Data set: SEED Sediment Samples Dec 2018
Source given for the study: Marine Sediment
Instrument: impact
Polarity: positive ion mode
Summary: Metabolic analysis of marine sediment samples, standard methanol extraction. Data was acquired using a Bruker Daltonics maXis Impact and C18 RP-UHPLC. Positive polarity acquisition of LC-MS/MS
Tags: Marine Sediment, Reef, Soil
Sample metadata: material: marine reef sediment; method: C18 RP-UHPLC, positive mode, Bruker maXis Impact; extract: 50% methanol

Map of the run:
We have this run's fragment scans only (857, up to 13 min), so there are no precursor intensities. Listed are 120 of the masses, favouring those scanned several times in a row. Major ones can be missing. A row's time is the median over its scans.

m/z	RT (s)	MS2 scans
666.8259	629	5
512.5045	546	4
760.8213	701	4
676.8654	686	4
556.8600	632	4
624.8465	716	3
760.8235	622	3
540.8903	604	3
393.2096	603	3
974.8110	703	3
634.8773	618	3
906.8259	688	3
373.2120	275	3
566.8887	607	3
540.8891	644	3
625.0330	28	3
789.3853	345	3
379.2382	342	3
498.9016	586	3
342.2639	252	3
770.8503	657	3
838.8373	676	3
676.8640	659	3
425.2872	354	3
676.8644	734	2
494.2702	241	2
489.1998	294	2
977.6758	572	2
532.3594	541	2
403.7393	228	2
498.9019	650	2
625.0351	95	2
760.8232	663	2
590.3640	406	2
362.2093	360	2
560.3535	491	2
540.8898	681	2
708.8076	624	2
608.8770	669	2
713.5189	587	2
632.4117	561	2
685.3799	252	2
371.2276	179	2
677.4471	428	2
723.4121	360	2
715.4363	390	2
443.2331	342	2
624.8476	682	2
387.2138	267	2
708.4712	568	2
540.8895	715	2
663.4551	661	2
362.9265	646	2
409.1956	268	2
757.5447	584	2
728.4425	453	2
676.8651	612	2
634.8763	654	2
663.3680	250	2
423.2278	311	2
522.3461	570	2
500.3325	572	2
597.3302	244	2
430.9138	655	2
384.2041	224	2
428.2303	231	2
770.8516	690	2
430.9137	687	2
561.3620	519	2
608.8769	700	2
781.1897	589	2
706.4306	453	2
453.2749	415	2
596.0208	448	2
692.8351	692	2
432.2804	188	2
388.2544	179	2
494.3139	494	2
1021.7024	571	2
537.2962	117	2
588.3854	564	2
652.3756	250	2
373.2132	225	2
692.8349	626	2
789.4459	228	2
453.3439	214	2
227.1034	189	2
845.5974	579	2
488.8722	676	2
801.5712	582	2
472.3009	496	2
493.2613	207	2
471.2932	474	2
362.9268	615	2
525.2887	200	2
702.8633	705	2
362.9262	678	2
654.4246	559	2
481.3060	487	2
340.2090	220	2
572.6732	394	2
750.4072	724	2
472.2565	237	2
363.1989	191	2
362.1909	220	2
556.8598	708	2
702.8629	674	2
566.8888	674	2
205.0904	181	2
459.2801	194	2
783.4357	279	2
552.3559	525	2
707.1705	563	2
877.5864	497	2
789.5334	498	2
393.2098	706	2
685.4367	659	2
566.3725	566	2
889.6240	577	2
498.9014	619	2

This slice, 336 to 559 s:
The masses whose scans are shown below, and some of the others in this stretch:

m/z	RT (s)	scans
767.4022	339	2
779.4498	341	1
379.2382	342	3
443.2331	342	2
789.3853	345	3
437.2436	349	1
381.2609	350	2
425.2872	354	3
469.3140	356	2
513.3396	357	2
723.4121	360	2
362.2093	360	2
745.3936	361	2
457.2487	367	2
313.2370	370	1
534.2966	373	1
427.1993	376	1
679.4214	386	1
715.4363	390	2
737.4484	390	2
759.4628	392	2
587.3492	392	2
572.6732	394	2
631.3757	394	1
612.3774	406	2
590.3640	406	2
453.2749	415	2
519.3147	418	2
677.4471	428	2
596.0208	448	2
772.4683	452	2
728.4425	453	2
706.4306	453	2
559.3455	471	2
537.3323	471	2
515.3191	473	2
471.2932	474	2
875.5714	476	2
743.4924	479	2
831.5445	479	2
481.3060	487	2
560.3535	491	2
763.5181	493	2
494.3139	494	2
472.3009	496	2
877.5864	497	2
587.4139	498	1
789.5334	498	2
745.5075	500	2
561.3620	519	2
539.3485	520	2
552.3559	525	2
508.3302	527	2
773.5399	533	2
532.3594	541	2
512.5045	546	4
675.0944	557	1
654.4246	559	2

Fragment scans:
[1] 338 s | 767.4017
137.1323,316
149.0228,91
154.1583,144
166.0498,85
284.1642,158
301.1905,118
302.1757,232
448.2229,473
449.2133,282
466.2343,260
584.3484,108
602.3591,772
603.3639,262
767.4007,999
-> Peaks explained: 602.3591 C36H48N3O5+, 448.2229 C26H30N3O4+, 302.1757 C18H24NO3+, 137.1323 C10H17+. Ion C44H55N4O8+, likely [M+H]+ of C44H54N4O8; structure open. Confidence 0.81.

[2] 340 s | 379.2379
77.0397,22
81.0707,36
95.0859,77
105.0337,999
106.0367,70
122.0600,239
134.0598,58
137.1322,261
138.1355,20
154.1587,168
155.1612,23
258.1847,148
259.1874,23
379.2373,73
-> Assigned product ions: 137.1322 C10H17+, 105.0337 C7H5O+. [M+H]+ of C24H30N2O2; best candidate, uncertain: N-[(5-benzamido-1,3,3-trimethylcyclohexyl)methyl]benzamide, CC1(C)CC(NC(=O)c2ccccc2)CC(C)(CNC(=O)c2ccccc2)C1. Confidence 0.65. Likely class: Benzene and substituted derivatives.
Candidates for C24H30N2O2 [M+H]+, with the chance of each: N-[(5-benzamido-1,3,3-trimethylcyclohexyl)methyl]benzamide, CC1(C)CC(NC(=O)c2ccccc2)CC(C)(CNC(=O)c2ccccc2)C1 (0.65); N-[4-(2-benzamidopropan-2-yl)-1-methylcyclohexyl]benzamide, CC1(NC(=O)c2ccccc2)CCC(C(C)(C)NC(=O)c2ccccc2)CC1 (0.04); other (0.31)

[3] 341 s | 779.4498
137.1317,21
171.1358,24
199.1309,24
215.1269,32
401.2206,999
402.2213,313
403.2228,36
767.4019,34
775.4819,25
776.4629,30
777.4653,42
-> Elutes with scan 2, and together they fit one molecule, C24H30N2O2, as [M+H]+ there and [2M+Na]+ here. [2M+Na]+ of C24H30N2O2; best candidate, uncertain: N-[(5-benzamido-1,3,3-trimethylcyclohexyl)methyl]benzamide, CC1(C)CC(NC(=O)c2ccccc2)CC(C)(CNC(=O)c2ccccc2)C1. Confidence 0.59. Likely class: Benzene and substituted derivatives. Another ion of the same compound would help confirm this.

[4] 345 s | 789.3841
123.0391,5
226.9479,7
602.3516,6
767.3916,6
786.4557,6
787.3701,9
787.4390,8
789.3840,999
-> Tentative composition C44H54N4NaO8+. Another ion of the same compound would help confirm this.

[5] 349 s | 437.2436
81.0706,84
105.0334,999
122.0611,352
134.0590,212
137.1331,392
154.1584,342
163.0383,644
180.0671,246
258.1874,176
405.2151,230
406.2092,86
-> Tentative composition C26H33N2O4+. Confidence 0.51.

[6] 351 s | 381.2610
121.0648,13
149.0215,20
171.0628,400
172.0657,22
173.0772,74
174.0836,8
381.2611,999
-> Fragments: 173.0772 C6H14NaO4+, 171.0628 C6H12NaO4+. Tentative composition C20H38NaO5+. Confidence 0.67.

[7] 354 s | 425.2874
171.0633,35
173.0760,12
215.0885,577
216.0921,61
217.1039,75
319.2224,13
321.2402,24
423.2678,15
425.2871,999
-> Fragments: 321.2402 C18H34NaO3+, 217.1039 C8H18NaO5+, 215.0885 C8H16NaO5+, 171.0633 C6H12NaO4+. Ion C22H42NaO6+, likely [M+Na]+ of C22H42O6; structure open. Confidence 0.75.

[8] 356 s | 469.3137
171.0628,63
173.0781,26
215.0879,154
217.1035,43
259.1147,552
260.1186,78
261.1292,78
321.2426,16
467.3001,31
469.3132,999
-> Formula: undetermined. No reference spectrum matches.

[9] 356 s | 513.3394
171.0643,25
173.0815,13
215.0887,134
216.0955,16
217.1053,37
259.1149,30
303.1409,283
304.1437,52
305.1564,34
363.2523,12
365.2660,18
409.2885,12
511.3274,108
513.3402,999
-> Peaks explained: 305.1564 C12H26NaO7+, 303.1409 C12H24NaO7+, 259.1149 C10H20NaO6+, 217.1053 C8H18NaO5+, 215.0887 C8H16NaO5+, 171.0643 C8H11O4+. Ion C26H50NaO8+, likely [M+Na]+ of C26H50O8; structure open. Confidence 0.77.

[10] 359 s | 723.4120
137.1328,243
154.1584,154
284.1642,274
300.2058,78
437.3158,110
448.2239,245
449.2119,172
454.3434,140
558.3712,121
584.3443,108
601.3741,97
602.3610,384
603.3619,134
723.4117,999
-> Assigned product ions: 602.3610 C41H48NO3+, 284.1642 C18H22NO2+. Ion C43H55N4O6+, likely [M+H]+ of C43H54N4O6; structure open. Confidence 0.75.

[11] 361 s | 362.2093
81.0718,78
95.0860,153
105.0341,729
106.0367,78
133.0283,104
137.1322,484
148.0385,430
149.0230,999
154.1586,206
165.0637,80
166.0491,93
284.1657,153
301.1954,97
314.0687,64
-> Small ions: 154.1586 C10H20N+, 137.1322 C10H17+, 95.0860 C7H11+. Formula: undetermined. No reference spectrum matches.

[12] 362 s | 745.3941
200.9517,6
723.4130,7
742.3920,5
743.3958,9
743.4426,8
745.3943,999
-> Comes out with scan 10, and together they fit one molecule, C43H54N4O6, as [M+H]+ there and [M+Na]+ here. That would make the ion C43H54N4NaO6+.

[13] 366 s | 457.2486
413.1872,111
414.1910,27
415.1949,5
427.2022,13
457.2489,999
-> Ion formula C29H33N2O3+; adduct and structure open.

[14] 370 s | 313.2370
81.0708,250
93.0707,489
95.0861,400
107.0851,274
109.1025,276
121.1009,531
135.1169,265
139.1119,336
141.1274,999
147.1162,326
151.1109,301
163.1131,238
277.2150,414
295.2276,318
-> Mass differences fit 2 H2O to 277.2150. Tentative composition C18H33O4+. This scan alone may not settle the call. Confidence 0.71.

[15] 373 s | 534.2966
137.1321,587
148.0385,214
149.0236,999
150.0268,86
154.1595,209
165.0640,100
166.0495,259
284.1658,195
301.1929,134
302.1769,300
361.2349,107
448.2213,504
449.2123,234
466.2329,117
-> Mass differences fit C5H8 to 466.2329. Small ions: 137.1321 C10H17+. Formula: undetermined. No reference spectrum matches.

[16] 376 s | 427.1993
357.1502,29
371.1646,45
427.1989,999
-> Ion C25H28N2NaO3+, likely [M+Na]+ of C25H28N2O3; structure open. Confidence 0.91. Likely class: Isoindoles and derivatives. Another ion of the same compound would help confirm this.

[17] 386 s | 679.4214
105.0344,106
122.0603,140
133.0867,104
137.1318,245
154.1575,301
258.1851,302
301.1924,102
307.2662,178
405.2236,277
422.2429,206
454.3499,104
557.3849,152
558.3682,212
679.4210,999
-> Assigned product ions: 558.3682 C35H48N3O3+, 258.1851 C17H24NO+, 137.1318 C10H17+. Ion C42H55N4O4+, likely [M+H]+ of C42H54N4O4; structure open. Confidence 0.76.

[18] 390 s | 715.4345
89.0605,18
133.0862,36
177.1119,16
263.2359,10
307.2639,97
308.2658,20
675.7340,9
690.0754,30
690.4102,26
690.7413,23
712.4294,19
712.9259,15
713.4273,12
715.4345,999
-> Small ions: 133.0862 C6H13O3+. Often a marker: 133.0862 (polyethylene glycol unit); isomers are possible. Formula: undetermined. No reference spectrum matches.

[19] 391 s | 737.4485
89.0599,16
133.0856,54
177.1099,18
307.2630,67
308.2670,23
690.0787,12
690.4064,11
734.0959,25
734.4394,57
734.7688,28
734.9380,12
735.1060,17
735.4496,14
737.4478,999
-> Small ions: 133.0856 C6H13O3+, 89.0599 C4H9O2+. Often a marker: 133.0856 (polyethylene glycol unit), 89.0599 (polyethylene glycol unit); isomers are possible. Formula: undetermined. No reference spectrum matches.

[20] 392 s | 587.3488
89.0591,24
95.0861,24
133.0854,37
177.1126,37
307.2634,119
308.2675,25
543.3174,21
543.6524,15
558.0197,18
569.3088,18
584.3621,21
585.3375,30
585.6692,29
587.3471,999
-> Small ions: 133.0854 C6H13O3+, 89.0591 C4H9O2+. Often a marker: 133.0854 (polyethylene glycol unit), 89.0591 (polyethylene glycol unit); isomers are possible. Formula: undetermined. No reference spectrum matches.

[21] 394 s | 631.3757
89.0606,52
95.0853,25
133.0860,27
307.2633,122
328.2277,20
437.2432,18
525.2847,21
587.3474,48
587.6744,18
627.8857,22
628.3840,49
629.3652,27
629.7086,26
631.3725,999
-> Small ions: 133.0860 C6H13O3+, 95.0853 C7H11+. Often a marker: 133.0860 (polyethylene glycol unit); isomers are possible. Formula: undetermined. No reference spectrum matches.

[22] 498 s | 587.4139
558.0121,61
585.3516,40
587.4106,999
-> Ion formula C30H60NaO9+; adduct and structure open. Another ion of the same compound would help confirm this.

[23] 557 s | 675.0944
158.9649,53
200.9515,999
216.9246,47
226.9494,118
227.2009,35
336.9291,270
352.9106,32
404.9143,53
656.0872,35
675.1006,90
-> Likely inorganic or metal-containing ion. Confidence 0.80.

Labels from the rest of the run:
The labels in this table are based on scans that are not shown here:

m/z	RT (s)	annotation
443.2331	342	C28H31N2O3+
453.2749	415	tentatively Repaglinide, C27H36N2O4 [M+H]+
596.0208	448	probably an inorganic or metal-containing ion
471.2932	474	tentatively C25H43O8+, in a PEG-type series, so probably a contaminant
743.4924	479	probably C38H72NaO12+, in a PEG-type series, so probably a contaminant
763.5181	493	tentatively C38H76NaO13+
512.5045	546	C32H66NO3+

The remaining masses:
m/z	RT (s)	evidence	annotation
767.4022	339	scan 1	probably C44H54N4O8 [M+H]+
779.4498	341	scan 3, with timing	probably [2M+Na]+ of the molecule that gives 379.2382 (C24H30N2O2), usually a lab contaminant
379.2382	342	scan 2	tentatively N-[(5-benzamido-1,3,3-trimethylcyclohexyl)methyl]benzamide, C24H30N2O2 [M+H]+, usually a lab contaminant
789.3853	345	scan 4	tentatively C44H54N4NaO8+
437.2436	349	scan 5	tentatively C26H33N2O4+
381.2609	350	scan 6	tentatively C20H38NaO5+, in a PEG-type series, so probably a contaminant
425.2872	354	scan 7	probably C22H42O6 [M+Na]+, in a PEG-type series, so probably a contaminant
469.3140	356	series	likely an ethoxylated polymer, in a series 44.026 Da apart in neutral mass
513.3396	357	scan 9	probably C26H50O8 [M+Na]+, in a PEG-type series, so probably a contaminant
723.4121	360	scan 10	probably C43H54N4O6 [M+H]+
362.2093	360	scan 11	unknown
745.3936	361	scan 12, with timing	probably [M+Na]+ of the molecule that gives 723.4121 (C43H54N4O6)
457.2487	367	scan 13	probably C29H33N2O3+
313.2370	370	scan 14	tentatively C18H33O4+
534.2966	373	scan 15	unknown
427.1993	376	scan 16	probably C25H28N2O3 [M+Na]+
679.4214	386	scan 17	probably C42H54N4O4 [M+H]+
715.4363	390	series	likely an ethoxylated polymer, in a series 44.026 Da apart in neutral mass
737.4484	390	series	likely an ethoxylated polymer, in a series 44.026 Da apart in neutral mass
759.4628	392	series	likely an ethoxylated polymer, in a series 44.026 Da apart in neutral mass
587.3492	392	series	likely an ethoxylated polymer, in a series 44.026 Da apart in neutral mass
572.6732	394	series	likely an ethoxylated polymer, in a series 44.026 Da apart in neutral mass
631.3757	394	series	likely an ethoxylated polymer, in a series 44.026 Da apart in neutral mass
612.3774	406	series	likely an ethoxylated polymer, in a series 44.026 Da apart in neutral mass
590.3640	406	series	likely an ethoxylated polymer, in a series 44.026 Da apart in neutral mass
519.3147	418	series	likely an ethoxylated polymer, in a series 44.026 Da apart in neutral mass
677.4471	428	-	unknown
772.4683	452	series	likely an ethoxylated polymer, in a series 44.026 Da apart in neutral mass
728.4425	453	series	likely an ethoxylated polymer, in a series 44.026 Da apart in neutral mass
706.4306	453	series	likely an ethoxylated polymer, in a series 44.026 Da apart in neutral mass
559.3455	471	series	likely an ethoxylated polymer, in a series 44.026 Da apart in neutral mass
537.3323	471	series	likely an ethoxylated polymer, in a series 44.026 Da apart in neutral mass
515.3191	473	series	likely an ethoxylated polymer, in a series 44.026 Da apart in neutral mass
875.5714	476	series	likely an ethoxylated polymer, in a series 44.026 Da apart in neutral mass
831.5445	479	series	likely an ethoxylated polymer, in a series 44.026 Da apart in neutral mass
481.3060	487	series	likely an ethoxylated polymer, in a series 44.026 Da apart in neutral mass
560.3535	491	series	likely an ethoxylated polymer, in a series 44.026 Da apart in neutral mass
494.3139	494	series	likely an ethoxylated polymer, in a series 44.026 Da apart in neutral mass
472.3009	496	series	likely an ethoxylated polymer, in a series 44.026 Da apart in neutral mass
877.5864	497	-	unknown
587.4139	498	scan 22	probably C30H60NaO9+
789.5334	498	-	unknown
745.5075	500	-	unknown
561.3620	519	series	likely an ethoxylated polymer, in a series 44.026 Da apart in neutral mass
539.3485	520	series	likely an ethoxylated polymer, in a series 44.026 Da apart in neutral mass
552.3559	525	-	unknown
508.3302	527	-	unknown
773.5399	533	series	likely an ethoxylated polymer, in a series 44.026 Da apart in neutral mass
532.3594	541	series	likely an ethoxylated polymer, in a series 44.026 Da apart in neutral mass
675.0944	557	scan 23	probably an inorganic or metal-containing ion
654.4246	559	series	likely an ethoxylated polymer, in a series 44.026 Da apart in neutral mass

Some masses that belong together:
- At 342 s, 2 masses probably come from one molecule, tentatively N-[(5-benzamido-1,3,3-trimethylcyclohexyl)methyl]benzamide (C24H30N2O2), usually a lab contaminant: 379.2382 [M+H]+ and 779.4498 [2M+Na]+.
- At 360 s, 2 masses probably come from one molecule, C43H54N4O6: 723.4121 [M+H]+ and 745.3936 [M+Na]+.